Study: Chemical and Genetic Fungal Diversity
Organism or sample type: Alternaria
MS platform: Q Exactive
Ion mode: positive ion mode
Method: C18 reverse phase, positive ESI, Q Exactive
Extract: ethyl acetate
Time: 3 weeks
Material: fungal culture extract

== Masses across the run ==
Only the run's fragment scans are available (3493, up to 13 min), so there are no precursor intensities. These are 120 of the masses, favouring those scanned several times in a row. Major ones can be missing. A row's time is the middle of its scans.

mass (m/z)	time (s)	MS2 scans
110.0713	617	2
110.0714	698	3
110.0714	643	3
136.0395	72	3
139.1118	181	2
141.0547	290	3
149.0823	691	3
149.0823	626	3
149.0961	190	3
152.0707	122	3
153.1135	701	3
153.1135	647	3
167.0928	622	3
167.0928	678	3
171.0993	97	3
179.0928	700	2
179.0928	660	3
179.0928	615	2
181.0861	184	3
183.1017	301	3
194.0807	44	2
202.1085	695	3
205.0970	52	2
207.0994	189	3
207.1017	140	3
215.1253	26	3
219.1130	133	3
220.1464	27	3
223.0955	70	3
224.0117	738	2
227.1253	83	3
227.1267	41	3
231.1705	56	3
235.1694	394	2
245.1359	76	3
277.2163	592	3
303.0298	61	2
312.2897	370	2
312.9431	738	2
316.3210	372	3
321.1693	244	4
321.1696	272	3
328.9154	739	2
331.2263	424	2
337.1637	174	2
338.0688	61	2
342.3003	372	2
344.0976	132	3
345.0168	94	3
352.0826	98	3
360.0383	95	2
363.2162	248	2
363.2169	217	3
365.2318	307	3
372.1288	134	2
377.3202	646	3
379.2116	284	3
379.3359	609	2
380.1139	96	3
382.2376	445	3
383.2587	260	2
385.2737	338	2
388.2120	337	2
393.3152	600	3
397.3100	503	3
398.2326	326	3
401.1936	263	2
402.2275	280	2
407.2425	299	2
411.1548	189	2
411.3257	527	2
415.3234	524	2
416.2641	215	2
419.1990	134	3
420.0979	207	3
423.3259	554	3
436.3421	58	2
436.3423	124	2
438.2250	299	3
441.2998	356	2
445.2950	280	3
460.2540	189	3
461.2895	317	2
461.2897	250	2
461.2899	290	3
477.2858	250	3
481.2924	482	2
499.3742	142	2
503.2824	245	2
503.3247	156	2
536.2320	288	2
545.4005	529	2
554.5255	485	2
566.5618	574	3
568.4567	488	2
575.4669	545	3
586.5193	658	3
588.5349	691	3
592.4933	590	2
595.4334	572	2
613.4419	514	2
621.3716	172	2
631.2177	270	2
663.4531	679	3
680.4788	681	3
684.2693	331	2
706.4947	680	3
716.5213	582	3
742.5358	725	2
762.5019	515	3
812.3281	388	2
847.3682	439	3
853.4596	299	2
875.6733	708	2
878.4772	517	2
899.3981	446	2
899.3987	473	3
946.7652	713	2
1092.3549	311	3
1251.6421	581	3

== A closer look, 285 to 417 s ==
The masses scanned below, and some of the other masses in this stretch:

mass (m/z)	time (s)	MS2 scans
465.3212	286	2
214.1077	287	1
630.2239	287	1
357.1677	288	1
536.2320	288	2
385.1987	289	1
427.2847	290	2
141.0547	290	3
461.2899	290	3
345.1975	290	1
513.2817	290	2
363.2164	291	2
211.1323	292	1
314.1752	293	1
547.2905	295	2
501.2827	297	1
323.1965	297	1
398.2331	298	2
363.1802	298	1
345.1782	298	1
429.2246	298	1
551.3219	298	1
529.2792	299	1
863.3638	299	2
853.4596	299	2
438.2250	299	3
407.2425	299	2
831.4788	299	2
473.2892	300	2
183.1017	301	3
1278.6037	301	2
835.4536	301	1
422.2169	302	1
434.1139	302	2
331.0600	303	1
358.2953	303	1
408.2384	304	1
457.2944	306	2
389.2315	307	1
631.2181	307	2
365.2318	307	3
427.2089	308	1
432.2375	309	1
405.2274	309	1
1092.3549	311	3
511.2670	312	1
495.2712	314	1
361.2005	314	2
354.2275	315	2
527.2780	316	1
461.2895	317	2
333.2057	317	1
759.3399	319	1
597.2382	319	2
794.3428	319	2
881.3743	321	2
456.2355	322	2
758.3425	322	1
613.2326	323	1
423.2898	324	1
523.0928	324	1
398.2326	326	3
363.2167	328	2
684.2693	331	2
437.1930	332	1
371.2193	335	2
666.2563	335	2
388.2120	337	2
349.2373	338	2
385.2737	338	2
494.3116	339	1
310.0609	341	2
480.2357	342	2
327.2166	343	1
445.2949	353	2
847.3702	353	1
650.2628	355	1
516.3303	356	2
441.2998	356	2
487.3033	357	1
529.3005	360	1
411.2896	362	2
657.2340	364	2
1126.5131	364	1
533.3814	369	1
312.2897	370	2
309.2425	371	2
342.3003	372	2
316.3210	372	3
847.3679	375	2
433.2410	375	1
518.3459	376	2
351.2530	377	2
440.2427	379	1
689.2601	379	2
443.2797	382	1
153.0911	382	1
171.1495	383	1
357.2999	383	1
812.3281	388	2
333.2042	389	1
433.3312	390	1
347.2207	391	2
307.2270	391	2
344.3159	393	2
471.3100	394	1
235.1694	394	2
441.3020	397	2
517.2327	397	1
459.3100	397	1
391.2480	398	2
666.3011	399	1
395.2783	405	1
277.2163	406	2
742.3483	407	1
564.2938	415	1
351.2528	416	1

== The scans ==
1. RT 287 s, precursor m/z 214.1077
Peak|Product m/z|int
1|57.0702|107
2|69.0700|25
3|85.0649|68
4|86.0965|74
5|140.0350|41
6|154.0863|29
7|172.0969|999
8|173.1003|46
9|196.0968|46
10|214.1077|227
Ion C10H16NO4+, likely [M+H]+ of C10H15NO4; structure open. Estimated probability 0.72.
Assigned peaks:
  57.0702: C4H9+
  85.0649: C5H9O+
  86.0965: C5H12N+
  140.0350: C6H6NO3+
  172.0969: C8H14NO3+
  196.0968: C10H14NO3+
  214.1077: C10H16NO4+ (precursor)

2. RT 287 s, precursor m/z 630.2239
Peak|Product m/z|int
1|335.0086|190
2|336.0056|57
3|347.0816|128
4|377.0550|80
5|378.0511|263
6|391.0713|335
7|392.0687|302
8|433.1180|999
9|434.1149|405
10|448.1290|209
Tentative formulas, best first: C37H32N3O7+, score 0.19.

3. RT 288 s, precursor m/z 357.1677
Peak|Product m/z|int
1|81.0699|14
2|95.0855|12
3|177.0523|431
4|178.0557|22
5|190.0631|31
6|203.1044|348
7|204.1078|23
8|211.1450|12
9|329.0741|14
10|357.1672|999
Ion C19H26NaO5+, likely [M+Na]+ of C19H26O5; structure open. Estimated probability 0.90.
Assigned peaks:
  177.0523: C8H10NaO3+
  203.1044: C11H16NaO2+
  357.1672: C19H26NaO5+ (precursor)

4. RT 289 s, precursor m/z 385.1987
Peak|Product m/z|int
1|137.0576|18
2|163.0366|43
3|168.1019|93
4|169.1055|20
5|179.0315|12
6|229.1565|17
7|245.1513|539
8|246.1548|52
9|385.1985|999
Ion formula C21H30NaO5+; adduct and structure open. Estimated probability 0.95.
Assigned peaks:
  163.0366: C7H8NaO3+
  245.1513: C14H22NaO2+
  385.1985: C21H30NaO5+ (precursor)
Chance of each structure for C21H30O5 [M+Na]+:
  Talarolutin A, CC1CC(=O)C2=C(O1)OC1(C)CCC3C(C)(C)C(O)CC(=O)C3(C)C1C2, p=6%
  CC1CC(=O)C2=C(O1)OC1(C)CCC3(O)C(C)(C)CCC(=O)C3(C)C1C2, p=4%
  none of these, p=90%

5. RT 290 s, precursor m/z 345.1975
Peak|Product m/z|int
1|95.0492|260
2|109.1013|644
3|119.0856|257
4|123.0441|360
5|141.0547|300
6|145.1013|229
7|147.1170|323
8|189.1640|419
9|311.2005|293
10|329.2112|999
By mass alone: 147.1170 C11H15+, 145.1013 C11H13+, 141.0547 C7H9O3+, 123.0441 C7H7O2+, 119.0856 C9H11+, 109.1013 C8H13+, 95.0492 C6H7O+.

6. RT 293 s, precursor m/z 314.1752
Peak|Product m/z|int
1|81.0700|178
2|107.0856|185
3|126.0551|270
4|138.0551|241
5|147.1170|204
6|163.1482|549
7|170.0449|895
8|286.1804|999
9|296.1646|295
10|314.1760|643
Ion formula C19H24NO3+; adduct and structure open. Estimated probability 0.95.
Assigned peaks:
  81.0700: C6H9+
  107.0856: C8H11+
  126.0551: C6H8NO2+
  138.0551: C7H8NO2+
  147.1170: C11H15+
  163.1482: C12H19+
  286.1804: C18H24NO2+
  296.1646: C19H22NO2+
  314.1760: C19H24NO3+ (precursor)

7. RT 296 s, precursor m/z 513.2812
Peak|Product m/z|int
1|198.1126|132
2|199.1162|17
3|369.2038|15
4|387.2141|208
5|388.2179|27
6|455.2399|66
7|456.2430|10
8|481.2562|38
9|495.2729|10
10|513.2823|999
Ion C28H42NaO7+, likely [M+Na]+ of C28H42O7; structure open. Estimated probability 0.95.
Assigned peaks:
  369.2038: C21H30NaO4+
  387.2141: C21H32NaO5+
  455.2399: C25H36NaO6+
  481.2562: C27H38NaO6+
  495.2729: C28H40NaO6+
  513.2823: C28H42NaO7+ (precursor)

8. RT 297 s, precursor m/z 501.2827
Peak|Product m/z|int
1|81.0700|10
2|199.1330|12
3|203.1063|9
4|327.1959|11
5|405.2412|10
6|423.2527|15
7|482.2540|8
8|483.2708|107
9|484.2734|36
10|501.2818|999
Ion C27H42NaO7+, likely [M+Na]+ of C27H42O7; structure open. Estimated probability 0.94. Likely class: Steroids and steroid derivatives.
Assigned peaks:
  81.0700: C6H9+
  199.1330: C11H19O3+
  203.1063: C13H15O2+
  327.1959: C21H27O3+
  423.2527: C27H35O4+
  483.2708: C27H40NaO6+
  501.2818: C27H42NaO7+ (precursor)
Chance of each structure for C27H42O7 [M+Na]+:
  CC(C)(O)CCC(O)C(C)(O)C1CCC2(O)C3=CC(=O)C4CC(=O)C(O)CC4(C)C3CCC12C, p=26%
  CC1(C)CCC(C(C)(O)C2CCC3(O)C4=CC(=O)C5(O)CC(O)C(O)CC5(C)C4CCC23C)O1, p=6%
  CC(C)(O)CCC(O)C(C)(O)C1CC=C2C3=C(CCC21C)C1(C)CC(O)C(O)CC1(O)C(=O)C3, p=5%
  none of these, p=63%

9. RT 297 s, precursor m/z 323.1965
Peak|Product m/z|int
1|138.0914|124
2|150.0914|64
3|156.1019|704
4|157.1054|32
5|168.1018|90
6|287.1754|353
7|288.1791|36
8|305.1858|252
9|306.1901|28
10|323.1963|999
Tentative composition C17H27N2O4+. Estimated probability 0.82.
Assigned peaks:
  138.0914: C8H12NO+
  150.0914: C9H12NO+
  156.1019: C8H14NO2+
  168.1018: C9H14NO2+
  287.1754: C17H23N2O2+
  305.1858: C17H25N2O3+
  323.1963: C17H27N2O4+ (precursor)

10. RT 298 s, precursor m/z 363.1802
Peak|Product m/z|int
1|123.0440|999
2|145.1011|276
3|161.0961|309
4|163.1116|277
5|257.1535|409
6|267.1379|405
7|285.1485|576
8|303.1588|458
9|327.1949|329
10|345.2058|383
Ion C20H27O6+, likely [M+H]+ of C20H26O6; structure open. Estimated probability 0.95.
Assigned peaks:
  123.0440: C7H7O2+
  145.1011: C11H13+
  161.0961: C11H13O+
  163.1116: C11H15O+
  257.1535: C17H21O2+
  267.1379: C18H19O2+
  285.1485: C18H21O3+
  303.1588: C18H23O4+

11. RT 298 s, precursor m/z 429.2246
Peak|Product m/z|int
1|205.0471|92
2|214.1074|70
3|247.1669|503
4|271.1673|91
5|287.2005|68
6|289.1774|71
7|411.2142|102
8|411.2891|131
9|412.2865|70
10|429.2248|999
Ion C23H34NaO6+, likely [M+Na]+ of C23H34O6; structure open. Estimated probability 0.92.
Assigned peaks:
  205.0471: C9H10NaO4+
  247.1669: C14H24NaO2+
  271.1673: C16H24NaO2+
  287.2005: C19H27O2+
  289.1774: C16H26NaO3+
  411.2142: C23H32NaO5+
  429.2248: C23H34NaO6+ (precursor)

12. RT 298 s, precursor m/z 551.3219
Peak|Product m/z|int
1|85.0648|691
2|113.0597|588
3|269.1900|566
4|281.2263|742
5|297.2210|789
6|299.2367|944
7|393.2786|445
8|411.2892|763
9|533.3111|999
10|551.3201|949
Ion formula C30H47O9+; adduct and structure open. Estimated probability 0.93.
Assigned peaks:
  85.0648: C5H9O+
  113.0597: C6H9O2+
  269.1900: C19H25O+
  281.2263: C21H29+
  297.2210: C21H29O+
  299.2367: C21H31O+
  393.2786: C27H37O2+
  411.2892: C27H39O3+
  533.3111: C30H45O8+
  551.3201: C30H47O9+ (precursor)

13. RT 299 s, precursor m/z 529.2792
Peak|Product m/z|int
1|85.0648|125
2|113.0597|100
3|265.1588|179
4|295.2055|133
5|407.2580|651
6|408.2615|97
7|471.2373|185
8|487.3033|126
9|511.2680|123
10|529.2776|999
Ion formula C30H41O8+; adduct and structure open. Estimated probability 0.97.
Assigned peaks:
  85.0648: C5H9O+
  113.0597: C6H9O2+
  265.1588: C19H21O+
  295.2055: C21H27O+
  407.2580: C27H35O3+
  471.2373: C27H35O7+
  511.2680: C30H39O7+
  529.2776: C30H41O8+ (precursor)

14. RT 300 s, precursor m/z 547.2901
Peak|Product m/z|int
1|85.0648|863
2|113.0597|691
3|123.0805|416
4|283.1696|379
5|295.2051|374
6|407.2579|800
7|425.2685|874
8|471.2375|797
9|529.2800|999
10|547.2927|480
Ion formula C30H43O9+; adduct and structure open. Estimated probability 0.94.
Assigned peaks:
  85.0648: C5H9O+
  113.0597: C6H9O2+
  123.0805: C8H11O+
  283.1696: C19H23O2+
  295.2051: C21H27O+
  407.2579: C27H35O3+
  425.2685: C27H37O4+
  471.2375: C27H35O7+
  529.2800: C30H41O8+
  547.2927: C30H43O9+ (precursor)

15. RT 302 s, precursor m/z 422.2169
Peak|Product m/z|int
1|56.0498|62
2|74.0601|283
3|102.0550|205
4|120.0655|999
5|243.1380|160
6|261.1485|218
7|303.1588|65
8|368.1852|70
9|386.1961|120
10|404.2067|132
Ion C22H32NO7+, likely [M+H]+ of C22H31NO7; structure open. Estimated probability 0.89. Likely class: Carboxylic acids and derivatives.
Assigned peaks:
  56.0498: C3H6N+
  74.0601: C3H8NO+
  102.0550: C4H8NO2+
  120.0655: C4H10NO3+
  243.1380: C16H19O2+
  261.1485: C16H21O3+
  303.1588: C18H23O4+
  368.1852: C22H26NO4+
  386.1961: C22H28NO5+
  404.2067: C22H30NO6+

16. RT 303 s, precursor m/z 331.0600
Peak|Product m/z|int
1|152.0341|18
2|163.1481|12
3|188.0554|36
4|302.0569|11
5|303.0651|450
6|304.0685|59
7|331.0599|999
Ion formula C20H11O5+; adduct and structure open. May be an in-source fragment. Estimated probability 0.90.
Assigned peaks:
  303.0651: C19H11O4+
  331.0599: C20H11O5+ (precursor)

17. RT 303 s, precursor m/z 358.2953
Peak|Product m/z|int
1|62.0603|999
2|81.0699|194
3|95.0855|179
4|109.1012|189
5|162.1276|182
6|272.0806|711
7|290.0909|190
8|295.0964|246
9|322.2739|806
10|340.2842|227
Ion formula C20H40NO4+; adduct and structure open. Estimated probability 0.99.
Assigned peaks:
  62.0603: C2H8NO+
  81.0699: C6H9+
  95.0855: C7H11+
  109.1012: C8H13+
  162.1276: C11H16N+
  322.2739: C20H36NO2+
  340.2842: C20H38NO3+

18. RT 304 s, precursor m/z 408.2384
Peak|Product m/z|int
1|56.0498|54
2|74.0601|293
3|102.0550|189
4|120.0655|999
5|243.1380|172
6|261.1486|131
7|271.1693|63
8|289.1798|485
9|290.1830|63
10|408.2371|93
Ion C22H34NO6+, likely [M+H]+ of C22H33NO6; structure open. Estimated probability 0.94.
Assigned peaks:
  56.0498: C3H6N+
  74.0601: C3H8NO+
  102.0550: C4H8NO2+
  120.0655: C4H10NO3+
  243.1380: C16H19O2+
  261.1486: C16H21O3+
  271.1693: C18H23O2+
  289.1798: C18H25O3+
  408.2371: C22H34NO6+ (precursor)

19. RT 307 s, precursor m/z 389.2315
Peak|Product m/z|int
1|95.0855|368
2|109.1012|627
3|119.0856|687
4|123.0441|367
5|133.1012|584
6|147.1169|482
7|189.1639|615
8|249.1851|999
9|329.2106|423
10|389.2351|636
Precursor loses C2H4O2 to 329.2106. Tentative formulas, best first: C23H33O5+, score 0.90. Assuming C23H33O5+: fragments: 329.2106 C21H29O3+, 249.1851 C16H25O2+, 189.1639 C14H21+, 147.1169 C11H15+, 133.1012 C10H13+, 123.0441 C7H7O2+, 119.0856 C9H11+, 109.1012 C8H13+, 95.0855 C7H11+.

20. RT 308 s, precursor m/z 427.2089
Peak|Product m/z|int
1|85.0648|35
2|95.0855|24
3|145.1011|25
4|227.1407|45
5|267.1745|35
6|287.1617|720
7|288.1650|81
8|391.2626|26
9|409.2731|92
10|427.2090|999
Ion C23H32NaO6+, likely [M+Na]+ of C23H32O6; structure open. Estimated probability 0.94.
Assigned peaks:
  85.0648: C5H9O+
  227.1407: C14H20NaO+
  267.1745: C19H23O+
  287.1617: C16H24NaO3+
  427.2090: C23H32NaO6+ (precursor)

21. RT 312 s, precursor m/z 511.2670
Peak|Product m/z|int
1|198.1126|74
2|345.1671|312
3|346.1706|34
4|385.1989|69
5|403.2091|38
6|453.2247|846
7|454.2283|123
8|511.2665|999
Ion C28H40NaO7+, likely [M+Na]+ of C28H40O7; structure open. Estimated probability 0.97.
Assigned peaks:
  345.1671: C18H26NaO5+
  385.1989: C21H30NaO5+
  403.2091: C21H32NaO6+
  453.2247: C25H34NaO6+
  511.2665: C28H40NaO7+ (precursor)

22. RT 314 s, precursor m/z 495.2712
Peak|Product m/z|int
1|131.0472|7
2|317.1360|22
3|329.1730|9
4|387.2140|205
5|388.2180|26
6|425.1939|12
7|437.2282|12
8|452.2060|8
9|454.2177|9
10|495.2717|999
Ion C28H40NaO6+, likely [M+Na]+ of C28H40O6; structure open. Estimated probability 0.98.
Assigned peaks:
  317.1360: C16H22NaO5+
  329.1730: C18H26NaO4+
  387.2140: C21H32NaO5+
  425.1939: C23H30NaO6+
  495.2717: C28H40NaO6+ (precursor)

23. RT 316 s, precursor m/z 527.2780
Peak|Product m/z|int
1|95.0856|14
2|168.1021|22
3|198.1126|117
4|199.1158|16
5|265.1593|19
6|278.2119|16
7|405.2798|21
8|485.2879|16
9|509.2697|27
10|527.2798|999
Tentative formulas, best first: C26H43N2O7S+, score 0.82. Assuming C26H43N2O7S+: assigned ions: 509.2697 C26H41N2O6S+, 278.2119 C17H28NO2+, 265.1593 C19H21O+, 198.1126 C10H16NO3+, 168.1021 C9H14NO2+, 95.0856 C7H11+.

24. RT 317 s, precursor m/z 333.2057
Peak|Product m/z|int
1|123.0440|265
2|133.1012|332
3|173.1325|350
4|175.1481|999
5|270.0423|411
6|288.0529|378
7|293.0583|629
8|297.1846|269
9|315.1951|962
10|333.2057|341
Ion C20H29O4+, likely [M+H]+ of C20H28O4; structure open. Estimated probability 0.98.
Assigned peaks:
  123.0440: C7H7O2+
  133.1012: C10H13+
  173.1325: C13H17+
  175.1481: C13H19+
  297.1846: C20H25O2+
  315.1951: C20H27O3+
  333.2057: C20H29O4+ (precursor)
Chance of each structure for C20H28O4 [M+H]+:
  Marrubiin, CC1CC2OC(=O)C3(C)CCCC(C)(C23)C1(O)CCc1ccoc1, p=23%
  CC1=CCCC2C1(C)C(O)CC(C)C21CC(c2ccoc2)OC1O, p=3%
  none of these, p=74%

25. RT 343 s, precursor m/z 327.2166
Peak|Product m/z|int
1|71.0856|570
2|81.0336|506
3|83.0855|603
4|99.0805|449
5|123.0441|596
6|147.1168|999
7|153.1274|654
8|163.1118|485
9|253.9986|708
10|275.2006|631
Ion C18H31O5+, likely [M+H]+ of C18H30O5; structure open. Estimated probability 0.81.
Assigned peaks:
  71.0856: C5H11+
  81.0336: C5H5O+
  83.0855: C6H11+
  99.0805: C6H11O+
  123.0441: C7H7O2+
  147.1168: C11H15+
  153.1274: C10H17O+
  163.1118: C11H15O+

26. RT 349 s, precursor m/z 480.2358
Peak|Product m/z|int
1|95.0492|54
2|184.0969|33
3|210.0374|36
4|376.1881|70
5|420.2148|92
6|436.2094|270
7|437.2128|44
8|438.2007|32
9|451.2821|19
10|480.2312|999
Precursor loses C2H4O2 to 420.2148. By mass alone: 95.0492 C6H7O+. Tentative formulas, best first: C26H35NNaO6+, score 0.08.

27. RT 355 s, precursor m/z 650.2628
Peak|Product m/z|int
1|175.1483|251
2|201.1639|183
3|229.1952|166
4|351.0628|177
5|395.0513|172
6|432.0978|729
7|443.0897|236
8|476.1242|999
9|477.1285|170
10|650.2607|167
No annotation.

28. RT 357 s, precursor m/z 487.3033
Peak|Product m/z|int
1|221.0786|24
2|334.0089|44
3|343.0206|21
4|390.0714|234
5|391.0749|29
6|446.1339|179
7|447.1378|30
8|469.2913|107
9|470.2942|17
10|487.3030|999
Ion C27H44NaO6+, likely [M+Na]+ of C27H44O6; structure open.

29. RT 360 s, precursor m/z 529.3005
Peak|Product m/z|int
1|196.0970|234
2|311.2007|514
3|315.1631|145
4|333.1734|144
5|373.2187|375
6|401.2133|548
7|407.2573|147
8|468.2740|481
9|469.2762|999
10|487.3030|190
No confident match or formula.

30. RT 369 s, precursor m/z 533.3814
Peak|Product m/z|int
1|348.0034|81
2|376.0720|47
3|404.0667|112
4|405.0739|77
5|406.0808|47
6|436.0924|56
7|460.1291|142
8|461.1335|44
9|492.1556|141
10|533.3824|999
Ion formula C30H54NaO6+; adduct and structure open. This scan alone may not settle the call.

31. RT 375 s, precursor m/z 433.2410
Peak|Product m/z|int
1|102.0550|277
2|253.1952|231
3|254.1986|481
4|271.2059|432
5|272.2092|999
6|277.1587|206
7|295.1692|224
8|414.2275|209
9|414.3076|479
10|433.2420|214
Tentative composition C24H34NO6+. What was isolated is the M+1 isotope of that ion. Estimated probability 0.80.

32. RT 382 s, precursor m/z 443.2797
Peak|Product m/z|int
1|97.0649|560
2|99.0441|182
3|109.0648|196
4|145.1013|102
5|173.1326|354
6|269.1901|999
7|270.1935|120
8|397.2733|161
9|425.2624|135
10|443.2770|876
Ion formula C27H39O5+; adduct and structure open. Estimated probability 1.00. Likely class: Steroids and steroid derivatives.
Assigned peaks:
  97.0649: C6H9O+
  99.0441: C5H7O2+
  109.0648: C7H9O+
  145.1013: C11H13+
  173.1326: C13H17+
  269.1901: C19H25O+
  397.2733: C26H37O3+
  443.2770: C27H39O5+ (precursor)

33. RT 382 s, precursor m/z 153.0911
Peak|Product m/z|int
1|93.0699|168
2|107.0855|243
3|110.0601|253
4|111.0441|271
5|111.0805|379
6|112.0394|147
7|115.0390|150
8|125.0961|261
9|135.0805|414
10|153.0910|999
Ion formula C9H13O2+; adduct and structure open. Estimated probability 1.00.
Assigned peaks:
  93.0699: C7H9+
  107.0855: C8H11+
  111.0441: C6H7O2+
  111.0805: C7H11O+
  125.0961: C8H13O+
  135.0805: C9H11O+
  153.0910: C9H13O2+ (precursor)

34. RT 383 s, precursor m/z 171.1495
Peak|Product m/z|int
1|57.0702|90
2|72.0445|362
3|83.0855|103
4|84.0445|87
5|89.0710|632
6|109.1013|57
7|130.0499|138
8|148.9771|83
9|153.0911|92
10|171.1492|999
Ion C9H19N2O+, likely [M+H]+ of C9H18N2O; structure open. Estimated probability 0.93.
Assigned peaks:
  57.0702: C4H9+
  72.0445: C3H6NO+
  83.0855: C6H11+
  84.0445: C4H6NO+
  89.0710: C3H9N2O+
  109.1013: C8H13+
  171.1492: C9H19N2O+ (precursor)
Chance of each structure for C9H18N2O [M+H]+:
  3-Cyclohexyl-1,1-dimethylurea, CN(C)C(=O)NC1CCCCC1, p=14%
  none of these, p=86%

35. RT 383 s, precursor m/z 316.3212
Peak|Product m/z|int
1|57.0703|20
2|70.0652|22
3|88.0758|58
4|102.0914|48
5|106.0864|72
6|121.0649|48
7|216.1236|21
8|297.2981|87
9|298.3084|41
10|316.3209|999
Ion formula C19H42NO2+; adduct and structure open. Estimated probability 0.95.
Assigned peaks:
  57.0703: C4H9+
  316.3209: C19H42NO2+ (precursor)

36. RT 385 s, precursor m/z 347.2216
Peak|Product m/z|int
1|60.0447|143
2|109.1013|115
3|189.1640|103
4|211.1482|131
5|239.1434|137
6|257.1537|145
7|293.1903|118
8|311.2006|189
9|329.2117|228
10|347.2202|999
Ion formula C21H31O4+; adduct and structure open. Estimated probability 1.00.
Assigned peaks:
  109.1013: C8H13+
  189.1640: C14H21+
  211.1482: C16H19+
  257.1537: C17H21O2+
  293.1903: C21H25O+
  311.2006: C21H27O2+
  329.2117: C21H29O3+
  347.2202: C21H31O4+ (precursor)

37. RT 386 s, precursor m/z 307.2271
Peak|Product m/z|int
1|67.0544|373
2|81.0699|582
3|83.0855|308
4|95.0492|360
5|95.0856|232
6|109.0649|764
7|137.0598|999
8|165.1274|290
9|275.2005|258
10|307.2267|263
Ion formula C19H31O3+; adduct and structure open. Estimated probability 1.00.
Assigned peaks:
  67.0544: C5H7+
  81.0699: C6H9+
  83.0855: C6H11+
  95.0492: C6H7O+
  95.0856: C7H11+
  109.0649: C7H9O+
  137.0598: C8H9O2+
  165.1274: C11H17O+
  275.2005: C18H27O2+
  307.2267: C19H31O3+ (precursor)

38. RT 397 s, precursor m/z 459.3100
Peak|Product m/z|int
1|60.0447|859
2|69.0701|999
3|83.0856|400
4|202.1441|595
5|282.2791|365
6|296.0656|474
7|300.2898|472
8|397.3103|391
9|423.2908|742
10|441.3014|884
Ion C28H43O5+, likely [M+H]+ of C28H42O5; structure open. Estimated probability 0.82.
Assigned peaks:
  69.0701: C5H9+
  83.0856: C6H11+
  397.3103: C27H41O2+
  423.2908: C28H39O3+
  441.3014: C28H41O4+
Chance of each structure for C28H42O5 [M+H]+:
  CC(C)C(C)C=CC(C)C1CCC2(O)C3=CC(=O)C45CC(O)CCC4(C)C3(CCC12C)OO5 (in silico), p=11%
  none of these, p=89%

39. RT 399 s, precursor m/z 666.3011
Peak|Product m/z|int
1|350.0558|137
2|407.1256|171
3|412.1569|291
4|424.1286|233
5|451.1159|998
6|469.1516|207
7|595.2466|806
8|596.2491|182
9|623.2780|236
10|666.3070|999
No confident match or formula.

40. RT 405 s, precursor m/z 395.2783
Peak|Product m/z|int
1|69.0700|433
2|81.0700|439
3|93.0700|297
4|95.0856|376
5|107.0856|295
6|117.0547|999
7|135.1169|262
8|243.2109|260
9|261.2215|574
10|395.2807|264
Ion C23H39O5+, likely [M+H]+ of C23H38O5; structure open. Estimated probability 0.93. Likely class: Glycerolipids.
Assigned peaks:
  69.0700: C5H9+
  81.0700: C6H9+
  93.0700: C7H9+
  95.0856: C7H11+
  107.0856: C8H11+
  117.0547: C5H9O3+
  135.1169: C10H15+
  243.2109: C18H27+
  261.2215: C18H29O+
  395.2807: C23H39O5+ (precursor)

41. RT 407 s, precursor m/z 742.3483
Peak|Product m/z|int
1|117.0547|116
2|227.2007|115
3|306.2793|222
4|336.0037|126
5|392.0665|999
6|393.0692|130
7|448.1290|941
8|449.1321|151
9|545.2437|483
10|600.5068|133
By mass alone: 117.0547 C5H9O3+.

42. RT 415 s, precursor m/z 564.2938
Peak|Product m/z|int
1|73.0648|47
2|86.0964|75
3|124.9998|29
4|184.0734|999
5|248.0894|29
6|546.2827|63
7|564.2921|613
Tentative composition C26H47NO10P+. Estimated probability 0.63.
Assigned peaks:
  73.0648: C4H9O+
  86.0964: C5H12N+
  184.0734: C5H15NO4P+
  546.2827: C26H45NO9P+
  564.2921: C26H47NO10P+ (precursor)

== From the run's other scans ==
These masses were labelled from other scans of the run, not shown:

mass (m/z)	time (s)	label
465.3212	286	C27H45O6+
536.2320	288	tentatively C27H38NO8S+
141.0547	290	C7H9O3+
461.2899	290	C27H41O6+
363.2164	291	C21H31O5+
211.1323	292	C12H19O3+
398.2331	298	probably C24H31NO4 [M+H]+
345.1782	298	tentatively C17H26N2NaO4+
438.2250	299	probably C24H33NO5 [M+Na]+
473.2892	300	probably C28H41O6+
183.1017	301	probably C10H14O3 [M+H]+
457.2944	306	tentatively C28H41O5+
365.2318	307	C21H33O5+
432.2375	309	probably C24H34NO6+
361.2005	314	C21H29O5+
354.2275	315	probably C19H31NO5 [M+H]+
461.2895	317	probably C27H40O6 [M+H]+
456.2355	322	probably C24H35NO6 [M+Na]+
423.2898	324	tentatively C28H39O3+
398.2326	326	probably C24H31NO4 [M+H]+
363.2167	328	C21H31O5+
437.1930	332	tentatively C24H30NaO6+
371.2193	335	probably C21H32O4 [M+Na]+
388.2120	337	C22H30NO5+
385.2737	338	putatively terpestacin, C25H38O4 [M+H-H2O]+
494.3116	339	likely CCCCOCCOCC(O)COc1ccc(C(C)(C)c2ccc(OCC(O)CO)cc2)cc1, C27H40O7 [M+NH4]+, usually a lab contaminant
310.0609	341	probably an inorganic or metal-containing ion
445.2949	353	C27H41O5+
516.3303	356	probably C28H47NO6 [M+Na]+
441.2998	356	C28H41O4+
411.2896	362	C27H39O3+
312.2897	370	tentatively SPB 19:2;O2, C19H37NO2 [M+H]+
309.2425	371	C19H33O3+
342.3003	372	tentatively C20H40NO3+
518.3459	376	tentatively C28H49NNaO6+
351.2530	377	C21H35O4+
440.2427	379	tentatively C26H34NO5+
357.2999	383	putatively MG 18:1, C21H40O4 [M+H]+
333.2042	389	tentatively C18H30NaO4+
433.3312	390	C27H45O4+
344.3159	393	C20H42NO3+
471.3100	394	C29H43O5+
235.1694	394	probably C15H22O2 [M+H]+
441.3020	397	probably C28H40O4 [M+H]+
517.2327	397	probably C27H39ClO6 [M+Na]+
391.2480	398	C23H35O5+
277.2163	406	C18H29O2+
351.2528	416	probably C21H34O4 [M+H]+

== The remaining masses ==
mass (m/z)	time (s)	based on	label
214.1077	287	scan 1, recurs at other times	probably C10H15NO4 [M+H]+ (perhaps background, or a peak's tail)
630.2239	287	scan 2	unknown
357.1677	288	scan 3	probably C19H26O5 [M+Na]+
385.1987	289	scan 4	C21H30NaO5+
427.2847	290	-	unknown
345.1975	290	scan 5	unknown
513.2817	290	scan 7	probably C28H42O7 [M+Na]+
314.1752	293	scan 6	C19H24NO3+
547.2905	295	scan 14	C30H43O9+
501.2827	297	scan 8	probably C27H42O7 [M+Na]+
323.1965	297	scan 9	tentatively C17H27N2O4+
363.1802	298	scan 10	probably C20H26O6 [M+H]+
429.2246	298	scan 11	probably C23H34O6 [M+Na]+
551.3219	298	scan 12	C30H47O9+
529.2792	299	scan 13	C30H41O8+
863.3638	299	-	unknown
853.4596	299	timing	probably [2M+Na]+ of the molecule that gives 438.2250 (C24H33NO5)
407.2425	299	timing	probably [M+H]+ of the molecule that gives 429.2246 (C23H34O6)
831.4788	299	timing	probably [2M+H]+ of the molecule that gives 438.2250 (C24H33NO5)
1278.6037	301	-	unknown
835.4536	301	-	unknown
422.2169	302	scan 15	probably C22H31NO7 [M+H]+
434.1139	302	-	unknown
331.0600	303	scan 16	probably C20H11O5+
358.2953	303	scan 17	C20H40NO4+
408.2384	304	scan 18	probably C22H33NO6 [M+H]+
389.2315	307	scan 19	unknown
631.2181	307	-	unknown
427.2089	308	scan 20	probably C23H32O6 [M+Na]+
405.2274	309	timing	probably [M+H]+ of the molecule that gives 427.2089 (C23H32O6)
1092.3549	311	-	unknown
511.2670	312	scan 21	probably C28H40O7 [M+Na]+
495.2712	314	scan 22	probably C28H40O6 [M+Na]+
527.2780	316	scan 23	unknown
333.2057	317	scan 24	probably C20H28O4 [M+H]+
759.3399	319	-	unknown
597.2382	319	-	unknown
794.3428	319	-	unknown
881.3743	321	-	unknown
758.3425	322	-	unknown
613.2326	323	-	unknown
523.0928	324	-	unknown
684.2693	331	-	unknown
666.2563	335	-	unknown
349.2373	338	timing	probably [M+H]+ of the molecule that gives 371.2193 (C21H32O4)
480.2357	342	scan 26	unknown
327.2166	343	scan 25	probably C18H30O5 [M+H]+
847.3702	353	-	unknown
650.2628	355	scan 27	unknown
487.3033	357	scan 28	probably C27H44O6 [M+Na]+
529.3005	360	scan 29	unknown
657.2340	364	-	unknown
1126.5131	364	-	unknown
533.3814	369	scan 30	probably C30H54NaO6+
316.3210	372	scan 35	C19H42NO2+
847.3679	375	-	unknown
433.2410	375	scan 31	perhaps an isotope peak of C24H34NO6+
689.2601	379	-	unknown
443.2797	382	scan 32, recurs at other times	C27H39O5+ (perhaps background, or a peak's tail)
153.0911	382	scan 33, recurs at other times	C9H13O2+ (perhaps background, or a peak's tail)
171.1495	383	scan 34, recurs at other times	probably C9H18N2O [M+H]+ (perhaps background, or a peak's tail)
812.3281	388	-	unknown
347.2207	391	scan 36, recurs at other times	C21H31O4+ (perhaps background, or a peak's tail)
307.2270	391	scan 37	C19H31O3+
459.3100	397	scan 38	probably C28H42O5 [M+H]+
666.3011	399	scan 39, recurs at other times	unknown (perhaps background, or a peak's tail)
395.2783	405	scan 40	probably C23H38O5 [M+H]+
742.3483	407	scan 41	unknown
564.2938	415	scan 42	tentatively C26H47NO10P+

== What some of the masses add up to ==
- At 298 s, 2 masses probably come from one molecule, C23H34O6: 429.2246 [M+Na]+ and 407.2425 [M+H]+.
- At 299 s, 3 masses probably come from one molecule, C24H33NO5: 438.2250 [M+Na]+, 831.4788 [2M+H]+ and 853.4596 [2M+Na]+.
- At 308 s, 2 masses probably come from one molecule, C23H32O6: 427.2089 [M+Na]+ and 405.2274 [M+H]+.
- At 335 s, 2 masses probably come from one molecule, C21H32O4: 371.2193 [M+Na]+ and 349.2373 [M+H]+.